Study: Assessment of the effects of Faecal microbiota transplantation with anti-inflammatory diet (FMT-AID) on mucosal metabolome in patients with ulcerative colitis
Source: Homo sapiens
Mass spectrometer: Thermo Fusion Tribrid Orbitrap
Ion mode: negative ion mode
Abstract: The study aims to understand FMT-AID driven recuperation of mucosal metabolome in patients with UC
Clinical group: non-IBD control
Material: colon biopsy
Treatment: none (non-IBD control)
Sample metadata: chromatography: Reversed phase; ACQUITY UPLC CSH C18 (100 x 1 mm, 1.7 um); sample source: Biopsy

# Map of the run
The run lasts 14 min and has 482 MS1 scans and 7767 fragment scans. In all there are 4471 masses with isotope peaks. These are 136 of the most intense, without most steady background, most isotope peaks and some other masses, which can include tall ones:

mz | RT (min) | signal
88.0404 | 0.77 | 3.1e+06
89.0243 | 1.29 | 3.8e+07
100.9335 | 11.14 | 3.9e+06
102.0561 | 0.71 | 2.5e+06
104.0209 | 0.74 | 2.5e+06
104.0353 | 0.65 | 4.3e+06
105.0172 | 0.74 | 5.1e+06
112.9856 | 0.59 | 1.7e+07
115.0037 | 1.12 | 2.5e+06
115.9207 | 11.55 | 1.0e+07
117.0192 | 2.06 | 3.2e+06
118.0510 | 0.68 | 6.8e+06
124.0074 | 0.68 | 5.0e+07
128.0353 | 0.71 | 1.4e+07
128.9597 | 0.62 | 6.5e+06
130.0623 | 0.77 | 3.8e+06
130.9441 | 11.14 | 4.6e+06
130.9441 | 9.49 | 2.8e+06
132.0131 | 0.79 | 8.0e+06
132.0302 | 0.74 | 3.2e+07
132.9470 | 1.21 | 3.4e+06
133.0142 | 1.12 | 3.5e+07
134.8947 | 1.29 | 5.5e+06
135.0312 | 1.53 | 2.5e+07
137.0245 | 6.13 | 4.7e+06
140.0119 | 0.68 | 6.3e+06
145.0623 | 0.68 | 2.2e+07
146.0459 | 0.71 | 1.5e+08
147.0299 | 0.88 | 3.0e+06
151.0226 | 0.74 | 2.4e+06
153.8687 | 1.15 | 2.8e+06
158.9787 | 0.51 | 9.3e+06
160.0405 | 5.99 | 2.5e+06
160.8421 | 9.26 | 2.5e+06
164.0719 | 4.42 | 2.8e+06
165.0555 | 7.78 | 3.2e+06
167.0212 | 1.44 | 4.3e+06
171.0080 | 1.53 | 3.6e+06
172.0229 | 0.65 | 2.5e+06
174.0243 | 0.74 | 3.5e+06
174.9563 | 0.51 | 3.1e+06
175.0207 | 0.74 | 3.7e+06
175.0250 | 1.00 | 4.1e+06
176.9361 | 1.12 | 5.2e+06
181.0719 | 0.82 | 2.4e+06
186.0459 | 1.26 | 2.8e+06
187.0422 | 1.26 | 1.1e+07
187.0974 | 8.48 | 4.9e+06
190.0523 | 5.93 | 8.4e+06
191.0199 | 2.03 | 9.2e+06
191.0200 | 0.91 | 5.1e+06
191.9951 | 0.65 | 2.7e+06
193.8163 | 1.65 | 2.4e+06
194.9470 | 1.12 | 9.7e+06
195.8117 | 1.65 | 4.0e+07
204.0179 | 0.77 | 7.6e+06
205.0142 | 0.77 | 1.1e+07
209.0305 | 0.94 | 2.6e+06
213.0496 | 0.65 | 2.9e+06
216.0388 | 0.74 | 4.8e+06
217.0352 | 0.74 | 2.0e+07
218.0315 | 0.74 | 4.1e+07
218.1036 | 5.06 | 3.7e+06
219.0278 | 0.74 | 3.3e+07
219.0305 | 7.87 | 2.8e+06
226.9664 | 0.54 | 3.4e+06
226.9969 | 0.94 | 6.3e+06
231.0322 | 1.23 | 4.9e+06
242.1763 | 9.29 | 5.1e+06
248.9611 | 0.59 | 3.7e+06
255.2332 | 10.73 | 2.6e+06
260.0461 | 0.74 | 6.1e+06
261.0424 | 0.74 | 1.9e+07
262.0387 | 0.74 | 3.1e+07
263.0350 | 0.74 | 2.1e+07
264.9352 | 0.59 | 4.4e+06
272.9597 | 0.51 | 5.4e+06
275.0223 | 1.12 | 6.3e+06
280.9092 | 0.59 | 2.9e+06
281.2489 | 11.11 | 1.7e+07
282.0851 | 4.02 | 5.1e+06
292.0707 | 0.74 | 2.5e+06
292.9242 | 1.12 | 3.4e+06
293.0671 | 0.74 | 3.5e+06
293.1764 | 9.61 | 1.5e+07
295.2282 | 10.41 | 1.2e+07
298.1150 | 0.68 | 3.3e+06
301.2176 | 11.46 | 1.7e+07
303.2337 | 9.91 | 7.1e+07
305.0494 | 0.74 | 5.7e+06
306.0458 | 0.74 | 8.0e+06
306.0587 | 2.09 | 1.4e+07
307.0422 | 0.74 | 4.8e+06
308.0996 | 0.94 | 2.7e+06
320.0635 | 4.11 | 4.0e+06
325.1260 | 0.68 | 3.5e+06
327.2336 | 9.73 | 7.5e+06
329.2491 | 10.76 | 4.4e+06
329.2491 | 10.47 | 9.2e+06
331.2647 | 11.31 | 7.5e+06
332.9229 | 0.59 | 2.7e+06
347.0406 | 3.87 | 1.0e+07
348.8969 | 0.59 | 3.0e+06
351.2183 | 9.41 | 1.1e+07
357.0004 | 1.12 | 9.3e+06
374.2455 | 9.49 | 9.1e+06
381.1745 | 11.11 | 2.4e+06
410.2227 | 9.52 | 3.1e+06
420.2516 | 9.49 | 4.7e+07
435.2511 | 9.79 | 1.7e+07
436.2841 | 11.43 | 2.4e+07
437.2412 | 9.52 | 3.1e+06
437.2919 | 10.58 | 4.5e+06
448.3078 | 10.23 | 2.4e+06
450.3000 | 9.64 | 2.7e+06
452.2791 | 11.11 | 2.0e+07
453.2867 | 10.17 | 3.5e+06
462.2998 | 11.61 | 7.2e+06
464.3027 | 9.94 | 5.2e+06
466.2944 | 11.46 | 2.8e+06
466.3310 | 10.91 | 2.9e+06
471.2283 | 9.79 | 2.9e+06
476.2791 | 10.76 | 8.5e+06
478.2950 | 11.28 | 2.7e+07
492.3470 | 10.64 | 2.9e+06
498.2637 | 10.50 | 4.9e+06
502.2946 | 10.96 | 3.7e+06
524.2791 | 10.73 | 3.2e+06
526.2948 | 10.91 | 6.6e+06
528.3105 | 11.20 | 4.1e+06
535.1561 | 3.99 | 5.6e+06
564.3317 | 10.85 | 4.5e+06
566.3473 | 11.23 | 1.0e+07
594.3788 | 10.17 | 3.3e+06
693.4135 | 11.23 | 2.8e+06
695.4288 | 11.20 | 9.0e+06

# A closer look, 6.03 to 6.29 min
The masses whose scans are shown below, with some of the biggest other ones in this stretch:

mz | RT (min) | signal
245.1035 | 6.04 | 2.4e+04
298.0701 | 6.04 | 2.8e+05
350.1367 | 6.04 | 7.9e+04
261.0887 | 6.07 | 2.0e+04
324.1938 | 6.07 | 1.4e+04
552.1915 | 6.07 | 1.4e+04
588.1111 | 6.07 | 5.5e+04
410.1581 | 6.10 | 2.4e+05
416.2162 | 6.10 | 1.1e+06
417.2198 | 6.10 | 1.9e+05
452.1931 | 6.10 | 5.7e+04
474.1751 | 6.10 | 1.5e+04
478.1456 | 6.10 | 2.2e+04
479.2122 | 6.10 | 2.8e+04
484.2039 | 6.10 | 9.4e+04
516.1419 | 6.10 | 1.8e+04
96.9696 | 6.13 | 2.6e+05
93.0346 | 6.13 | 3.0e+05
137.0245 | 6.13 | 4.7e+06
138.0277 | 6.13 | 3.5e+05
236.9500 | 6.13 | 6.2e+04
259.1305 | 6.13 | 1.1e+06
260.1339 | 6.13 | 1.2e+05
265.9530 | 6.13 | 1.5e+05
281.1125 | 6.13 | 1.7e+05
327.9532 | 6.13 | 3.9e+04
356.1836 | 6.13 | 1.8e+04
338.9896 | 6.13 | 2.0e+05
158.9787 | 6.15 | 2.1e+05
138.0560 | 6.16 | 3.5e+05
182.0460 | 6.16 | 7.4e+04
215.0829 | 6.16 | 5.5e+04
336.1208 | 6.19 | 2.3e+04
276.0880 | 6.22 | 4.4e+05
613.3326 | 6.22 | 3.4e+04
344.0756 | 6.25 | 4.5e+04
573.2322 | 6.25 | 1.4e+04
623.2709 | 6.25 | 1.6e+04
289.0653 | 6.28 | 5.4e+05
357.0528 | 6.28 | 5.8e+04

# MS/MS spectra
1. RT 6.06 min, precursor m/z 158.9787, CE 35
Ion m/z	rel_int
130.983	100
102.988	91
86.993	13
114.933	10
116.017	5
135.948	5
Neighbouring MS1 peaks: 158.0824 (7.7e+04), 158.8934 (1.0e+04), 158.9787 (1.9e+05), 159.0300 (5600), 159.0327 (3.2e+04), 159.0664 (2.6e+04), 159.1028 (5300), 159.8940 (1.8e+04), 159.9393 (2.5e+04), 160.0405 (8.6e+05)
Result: Reads as magnesium adduct ion (MgC3H3O6-). Confidence 0.86.

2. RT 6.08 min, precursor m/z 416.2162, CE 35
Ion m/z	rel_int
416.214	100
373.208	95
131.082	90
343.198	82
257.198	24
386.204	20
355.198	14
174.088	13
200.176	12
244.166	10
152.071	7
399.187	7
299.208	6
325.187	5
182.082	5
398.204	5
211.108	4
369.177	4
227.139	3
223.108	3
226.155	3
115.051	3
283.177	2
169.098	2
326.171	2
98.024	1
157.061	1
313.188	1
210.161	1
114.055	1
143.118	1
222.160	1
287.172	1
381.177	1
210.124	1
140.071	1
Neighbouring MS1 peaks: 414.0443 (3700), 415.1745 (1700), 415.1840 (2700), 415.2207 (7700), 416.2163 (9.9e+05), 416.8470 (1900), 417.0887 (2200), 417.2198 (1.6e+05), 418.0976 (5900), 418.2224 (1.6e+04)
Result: Likely formula C17H31N5O7 ([M-H]-, ion C17H30N5O7-). Confidence 0.98.
Peak formulas, by exact mass: 131.082 C5H11N2O2-; 152.071 C8H10NO2-; 174.088 C6H12N3O3-; 182.082 C9H12NO3-; 200.176 C10H22N3O-; 211.108 C10H15N2O3-; 257.198 C12H25N4O2-; 299.208 C14H27N4O3-; 325.187 C15H25N4O4- (loss of C2H5NO3); 355.198 C16H27N4O5- (loss of CH3NO2); 369.177 C16H25N4O6- (loss of CH5NO); 373.208 C16H29N4O6- (loss of HNCO); 386.204 C16H28N5O6- (loss of CH2O); 398.204 C17H28N5O6- (loss of H2O); 399.187 C17H27N4O7- (loss of NH3); 416.214 precursor

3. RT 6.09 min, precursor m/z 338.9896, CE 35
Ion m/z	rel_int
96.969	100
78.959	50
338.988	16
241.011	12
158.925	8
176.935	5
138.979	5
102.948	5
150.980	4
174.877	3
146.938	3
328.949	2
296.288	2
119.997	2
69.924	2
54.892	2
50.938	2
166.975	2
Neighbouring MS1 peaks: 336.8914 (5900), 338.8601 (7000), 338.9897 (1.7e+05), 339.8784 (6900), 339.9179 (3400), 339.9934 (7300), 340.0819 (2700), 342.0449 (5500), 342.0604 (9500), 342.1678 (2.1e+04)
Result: Likely formula C6H14O12P2 ([M-H]-, ion C6H13O12P2-). Confidence 0.99.
Peak formulas, by exact mass: 78.959 O3P-; 96.969 H2O4P-; 138.979 C2H4O5P-; 150.980 C3H4O5P-; 241.011 C6H10O8P- (loss of H3PO4); 338.988 precursor

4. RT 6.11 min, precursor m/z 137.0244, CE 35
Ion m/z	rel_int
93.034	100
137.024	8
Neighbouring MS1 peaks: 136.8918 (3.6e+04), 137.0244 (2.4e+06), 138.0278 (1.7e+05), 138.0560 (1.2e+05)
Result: Likely formula C7H6O3 ([M-H]-, ion C7H5O3-). This scan alone may not settle the call. Confidence 0.91.
Peak formulas, by exact mass: 93.034 C6H5O- (loss of CO2); 137.024 precursor
Candidates for C7H6O3 [M-H]-, with the chance of each: Salicylic acid, O=C(O)c1ccccc1O, p=0.37; 4-Hydroxybenzoic acid, O=C(O)c1ccc(O)cc1, p=0.09; 3-(furan-3-yl)prop-2-enoic acid, O=C(O)C=Cc1ccoc1, p=0.03; none of these, p=0.51

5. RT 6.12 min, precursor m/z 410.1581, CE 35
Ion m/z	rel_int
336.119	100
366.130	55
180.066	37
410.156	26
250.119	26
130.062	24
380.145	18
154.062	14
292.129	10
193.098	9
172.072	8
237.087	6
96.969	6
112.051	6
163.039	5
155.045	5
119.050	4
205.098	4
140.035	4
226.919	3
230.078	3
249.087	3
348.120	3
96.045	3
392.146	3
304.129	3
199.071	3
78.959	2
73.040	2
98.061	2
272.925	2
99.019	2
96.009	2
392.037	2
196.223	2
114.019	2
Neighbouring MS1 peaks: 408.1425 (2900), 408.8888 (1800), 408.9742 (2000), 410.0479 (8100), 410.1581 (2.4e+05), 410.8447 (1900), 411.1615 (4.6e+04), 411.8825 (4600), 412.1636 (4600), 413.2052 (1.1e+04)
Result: Composition C18H24N3O8-; not identified further. Confidence 1.00. Likely class: Polypeptides.
Peak formulas, by exact mass: 112.051 C4H6N3O-; 119.050 C8H7O-; 130.062 C4H8N3O2-; 154.062 C6H8N3O2-; 155.045 C6H7N2O3-; 163.039 C9H7O3-; 172.072 C6H10N3O3-; 180.066 C9H10NO3-; 193.098 C10H13N2O2-; 205.098 C11H13N2O2-; 237.087 C11H13N2O4-; 250.119 C12H16N3O3-; 292.129 C14H18N3O4-; 366.130 C16H20N3O7- (loss of C2H4O); 380.145 C17H22N3O7- (loss of CH2O); 410.156 precursor

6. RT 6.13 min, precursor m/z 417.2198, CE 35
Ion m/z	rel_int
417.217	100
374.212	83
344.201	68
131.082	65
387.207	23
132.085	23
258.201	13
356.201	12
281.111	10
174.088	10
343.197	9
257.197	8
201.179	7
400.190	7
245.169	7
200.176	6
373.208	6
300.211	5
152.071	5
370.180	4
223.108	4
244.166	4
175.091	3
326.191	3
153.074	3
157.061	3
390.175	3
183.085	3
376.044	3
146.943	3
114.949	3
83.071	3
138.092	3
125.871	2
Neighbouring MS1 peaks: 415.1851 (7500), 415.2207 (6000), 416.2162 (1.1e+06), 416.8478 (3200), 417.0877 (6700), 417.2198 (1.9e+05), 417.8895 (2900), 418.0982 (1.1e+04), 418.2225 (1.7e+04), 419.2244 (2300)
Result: Composition C17H30N5O7-; not identified further. What was isolated is the M+1 isotope of that ion.

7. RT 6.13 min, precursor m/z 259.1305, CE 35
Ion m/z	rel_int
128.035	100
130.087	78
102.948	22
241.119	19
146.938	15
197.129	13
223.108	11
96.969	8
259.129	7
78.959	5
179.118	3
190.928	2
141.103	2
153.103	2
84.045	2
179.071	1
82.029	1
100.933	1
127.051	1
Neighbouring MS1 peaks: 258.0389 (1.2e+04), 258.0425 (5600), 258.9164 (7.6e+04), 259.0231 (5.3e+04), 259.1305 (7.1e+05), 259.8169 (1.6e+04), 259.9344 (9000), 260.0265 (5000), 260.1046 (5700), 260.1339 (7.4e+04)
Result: Neutral formula C11H20N2O5 ([M-H]-); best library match gamma-Glutamylleucine, SMILES CC(C)CC(NC(=O)CCC(N)C(=O)O)C(=O)O. Isomers are not excluded.
Peak formulas, by exact mass: 82.029 C4H4NO-; 128.035 C5H6NO3-; 130.087 C6H12NO2-; 197.129 C10H17N2O2- (loss of CH2O3); 223.108 C11H15N2O3- (loss of 2 H2O); 241.119 C11H17N2O4- (loss of H2O); 259.129 precursor

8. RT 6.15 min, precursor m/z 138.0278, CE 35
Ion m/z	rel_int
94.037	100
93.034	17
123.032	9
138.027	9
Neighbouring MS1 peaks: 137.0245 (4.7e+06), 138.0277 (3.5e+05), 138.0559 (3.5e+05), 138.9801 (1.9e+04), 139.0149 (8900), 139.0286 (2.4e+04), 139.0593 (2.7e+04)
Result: Composition C7H5O3-; not identified further. What was isolated is the M+1 isotope of that ion. The spectrum may be mixed.

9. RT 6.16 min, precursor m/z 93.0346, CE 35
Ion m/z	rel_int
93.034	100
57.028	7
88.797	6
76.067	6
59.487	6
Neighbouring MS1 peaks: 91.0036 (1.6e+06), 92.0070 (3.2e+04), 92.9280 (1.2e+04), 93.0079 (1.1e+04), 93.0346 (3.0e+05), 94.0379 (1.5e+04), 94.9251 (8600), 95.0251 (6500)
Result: Comes out with scan 4, which has this ion among its fragments, so it may be a piece formed before the scan. From this scan alone: Tentative composition C6H5O-. Possibly formed in the source.

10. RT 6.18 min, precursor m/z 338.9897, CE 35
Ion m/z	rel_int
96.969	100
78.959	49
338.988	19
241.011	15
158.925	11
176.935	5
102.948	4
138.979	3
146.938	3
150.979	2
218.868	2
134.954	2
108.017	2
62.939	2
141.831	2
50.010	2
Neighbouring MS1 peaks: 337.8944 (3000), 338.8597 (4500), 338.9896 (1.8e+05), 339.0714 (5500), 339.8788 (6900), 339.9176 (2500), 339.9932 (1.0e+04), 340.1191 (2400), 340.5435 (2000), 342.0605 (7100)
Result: Likely formula C6H14O12P2 ([M-H]-, ion C6H13O12P2-). Confidence 0.99.
Peak formulas, by exact mass: 78.959 O3P-; 96.969 H2O4P-; 241.011 C6H10O8P- (loss of H3PO4); 338.988 precursor

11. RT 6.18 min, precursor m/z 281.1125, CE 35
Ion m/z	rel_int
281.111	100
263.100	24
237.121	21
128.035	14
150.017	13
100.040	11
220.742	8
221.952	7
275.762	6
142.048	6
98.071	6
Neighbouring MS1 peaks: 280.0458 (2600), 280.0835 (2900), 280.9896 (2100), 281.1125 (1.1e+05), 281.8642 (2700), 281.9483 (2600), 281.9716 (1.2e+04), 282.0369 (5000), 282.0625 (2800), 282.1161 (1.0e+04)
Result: Comes out with scan 7, and together they fit one molecule, C11H20N2O5, as [M-H]- there and [M+Na-2H]- here. [M+Na-2H]- of C11H20N2O5; a weak lead is gamma-Glutamylleucine, CC(C)CC(NC(=O)CCC(N)C(=O)O)C(=O)O or something close to it. Confidence 0.54. Likely class: Carboxylic acids and derivatives. This ion alone may not settle the call.
Peak formulas, by exact mass: 100.040 C4H6NO2-; 128.035 C5H6NO3-; 142.048 C4H9NNaO3-; 150.017 C5H5NNaO3-; 237.121 C10H18N2NaO3- (loss of CO2); 263.100 C11H16N2NaO4- (loss of H2O); 281.111 precursor

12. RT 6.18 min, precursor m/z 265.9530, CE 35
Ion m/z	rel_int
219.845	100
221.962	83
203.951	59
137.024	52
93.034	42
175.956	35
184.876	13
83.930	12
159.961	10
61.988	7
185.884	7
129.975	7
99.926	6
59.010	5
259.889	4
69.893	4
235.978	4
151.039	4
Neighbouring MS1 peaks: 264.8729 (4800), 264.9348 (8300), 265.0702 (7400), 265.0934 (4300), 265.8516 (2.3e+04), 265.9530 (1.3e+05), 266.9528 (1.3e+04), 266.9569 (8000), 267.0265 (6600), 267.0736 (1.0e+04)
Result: Reads as inorganic or metal-containing ion. Confidence 0.80.

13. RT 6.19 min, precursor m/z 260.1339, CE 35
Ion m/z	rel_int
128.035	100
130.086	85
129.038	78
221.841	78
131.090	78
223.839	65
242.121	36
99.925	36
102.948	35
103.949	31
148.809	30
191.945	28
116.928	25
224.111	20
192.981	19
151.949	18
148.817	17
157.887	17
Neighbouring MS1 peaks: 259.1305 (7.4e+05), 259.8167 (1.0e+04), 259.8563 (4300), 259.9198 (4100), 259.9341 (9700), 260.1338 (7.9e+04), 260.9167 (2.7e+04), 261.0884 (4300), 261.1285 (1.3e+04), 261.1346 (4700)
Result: Composition C11H19N2O5-; not identified further. What was isolated is the M+1 isotope of that ion.

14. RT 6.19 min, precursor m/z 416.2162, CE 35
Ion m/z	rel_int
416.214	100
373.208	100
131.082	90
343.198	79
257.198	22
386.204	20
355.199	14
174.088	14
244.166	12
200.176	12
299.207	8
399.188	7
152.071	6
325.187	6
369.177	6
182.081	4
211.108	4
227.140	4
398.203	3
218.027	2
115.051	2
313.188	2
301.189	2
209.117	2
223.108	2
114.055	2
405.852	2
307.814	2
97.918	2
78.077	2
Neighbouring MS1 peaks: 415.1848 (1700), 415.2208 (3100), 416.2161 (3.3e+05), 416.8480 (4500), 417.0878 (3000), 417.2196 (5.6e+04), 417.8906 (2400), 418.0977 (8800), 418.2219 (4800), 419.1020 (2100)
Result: Likely formula C17H31N5O7 ([M-H]-, ion C17H30N5O7-). Confidence 0.98.
Peak formulas, by exact mass: 131.082 C5H11N2O2-; 152.071 C8H10NO2-; 174.088 C6H12N3O3-; 182.081 C9H12NO3-; 200.176 C10H22N3O-; 211.108 C10H15N2O3-; 227.140 C11H19N2O3-; 244.166 C11H22N3O3-; 257.198 C12H25N4O2-; 299.207 C14H27N4O3-; 325.187 C15H25N4O4- (loss of C2H5NO3); 343.198 C15H27N4O5- (loss of C2H3NO2); 369.177 C16H25N4O6- (loss of CH5NO); 373.208 C16H29N4O6- (loss of HNCO); 386.204 C16H28N5O6- (loss of CH2O); 399.188 C17H27N4O7- (loss of NH3); 416.214 precursor

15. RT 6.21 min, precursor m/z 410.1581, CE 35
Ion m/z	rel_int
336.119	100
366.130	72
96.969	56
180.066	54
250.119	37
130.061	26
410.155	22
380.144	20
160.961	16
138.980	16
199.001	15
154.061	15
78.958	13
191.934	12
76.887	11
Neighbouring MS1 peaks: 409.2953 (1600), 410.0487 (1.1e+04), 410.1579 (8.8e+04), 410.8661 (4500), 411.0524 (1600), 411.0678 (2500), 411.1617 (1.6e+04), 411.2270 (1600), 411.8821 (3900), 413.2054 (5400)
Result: Composition C18H24N3O8-; not identified further. Confidence 1.00.
Peak formulas, by exact mass: 130.061 C4H8N3O2-; 154.061 C6H8N3O2-; 180.066 C9H10NO3-; 250.119 C12H16N3O3-; 380.144 C17H22N3O7- (loss of CH2O); 410.155 precursor

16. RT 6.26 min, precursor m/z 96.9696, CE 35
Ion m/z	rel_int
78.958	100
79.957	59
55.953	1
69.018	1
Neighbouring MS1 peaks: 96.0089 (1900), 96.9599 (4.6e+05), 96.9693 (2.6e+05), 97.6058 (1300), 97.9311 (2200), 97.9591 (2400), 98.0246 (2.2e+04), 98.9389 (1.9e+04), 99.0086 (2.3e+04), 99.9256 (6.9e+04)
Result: Composition H2O4P-; not identified further. Possibly formed in the source. Confidence 0.97.
Peak formulas, by exact mass: 78.958 O3P- (loss of H2O)

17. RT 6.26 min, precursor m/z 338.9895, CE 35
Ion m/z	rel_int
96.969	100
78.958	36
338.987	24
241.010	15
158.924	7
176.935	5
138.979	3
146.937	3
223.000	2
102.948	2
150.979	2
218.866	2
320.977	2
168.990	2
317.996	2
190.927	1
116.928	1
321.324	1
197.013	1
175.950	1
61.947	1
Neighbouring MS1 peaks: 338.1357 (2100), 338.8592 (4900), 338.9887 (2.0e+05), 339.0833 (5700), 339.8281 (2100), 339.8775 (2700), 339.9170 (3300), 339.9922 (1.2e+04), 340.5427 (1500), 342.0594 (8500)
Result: Likely formula C6H14O12P2 ([M-H]-, ion C6H13O12P2-). Confidence 0.99.
Peak formulas, by exact mass: 78.958 O3P-; 96.969 H2O4P-; 241.010 C6H10O8P- (loss of H3PO4); 338.987 precursor

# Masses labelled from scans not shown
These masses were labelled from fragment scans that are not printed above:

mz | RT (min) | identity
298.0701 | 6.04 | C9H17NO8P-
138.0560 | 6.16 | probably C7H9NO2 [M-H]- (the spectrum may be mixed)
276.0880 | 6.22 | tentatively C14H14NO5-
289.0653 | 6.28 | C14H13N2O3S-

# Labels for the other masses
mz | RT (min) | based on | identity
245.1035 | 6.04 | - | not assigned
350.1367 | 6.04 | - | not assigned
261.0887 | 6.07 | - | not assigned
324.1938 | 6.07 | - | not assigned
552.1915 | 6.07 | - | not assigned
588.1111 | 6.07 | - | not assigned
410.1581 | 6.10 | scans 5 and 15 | C18H24N3O8-
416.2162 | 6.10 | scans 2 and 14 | probably C17H31N5O7 [M-H]-
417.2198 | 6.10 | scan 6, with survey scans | probably an isotope peak of 416.2162
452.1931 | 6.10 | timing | probably [M+Cl]- of the molecule that gives 416.2162 (C17H31N5O7)
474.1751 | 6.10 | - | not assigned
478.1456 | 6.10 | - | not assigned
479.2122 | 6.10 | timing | probably [M+NO3]- of the molecule that gives 416.2162 (C17H31N5O7)
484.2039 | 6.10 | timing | probably [M-H+HCOONa]- of the molecule that gives 416.2162 (C17H31N5O7)
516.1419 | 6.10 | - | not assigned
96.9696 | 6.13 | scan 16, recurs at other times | probably H2O4P- (perhaps background, or a peak's tail)
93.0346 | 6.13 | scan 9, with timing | C6H5O-, probably an in-source fragment of the molecule that gives 137.0245 (C7H6O3)
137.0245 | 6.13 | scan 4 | probably C7H6O3 [M-H]-
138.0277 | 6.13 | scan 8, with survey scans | probably an isotope peak of 137.0245
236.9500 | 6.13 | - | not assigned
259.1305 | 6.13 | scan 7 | putatively gamma-Glutamylleucine or an isomer, C11H20N2O5 [M-H]-
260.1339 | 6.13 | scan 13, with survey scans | probably an isotope peak of 259.1305
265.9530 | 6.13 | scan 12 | probably an inorganic or metal-containing ion
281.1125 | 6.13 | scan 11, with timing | probably [M+Na-2H]- of the molecule that gives 259.1305 (putatively gamma-Glutamylleucine or an isomer)
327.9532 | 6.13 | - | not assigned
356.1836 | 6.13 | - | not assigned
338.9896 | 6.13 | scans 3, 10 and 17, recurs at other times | probably C6H14O12P2 [M-H]- (perhaps background, or a peak's tail)
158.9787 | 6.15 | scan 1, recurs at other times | probably a magnesium adduct ion (perhaps background, or a peak's tail)
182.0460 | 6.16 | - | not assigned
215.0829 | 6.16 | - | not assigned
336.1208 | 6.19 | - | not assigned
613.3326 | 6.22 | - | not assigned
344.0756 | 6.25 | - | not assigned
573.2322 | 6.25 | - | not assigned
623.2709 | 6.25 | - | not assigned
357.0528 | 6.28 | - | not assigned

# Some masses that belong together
- At 6.10 min, 4 masses probably come from one molecule, C17H31N5O7: 416.2162 [M-H]-, 452.1931 [M+Cl]-, 479.2122 [M+NO3]- and 484.2039 [M-H+HCOONa]-.
- At 6.13 min, 2 masses probably come from one molecule, putatively gamma-Glutamylleucine or an isomer (C11H20N2O5): 259.1305 [M-H]- and 281.1125 [M+Na-2H]-.
- At 6.13 min, 2 masses probably come from one molecule, C7H6O3: 137.0245 [M-H]- and 93.0346 fragment.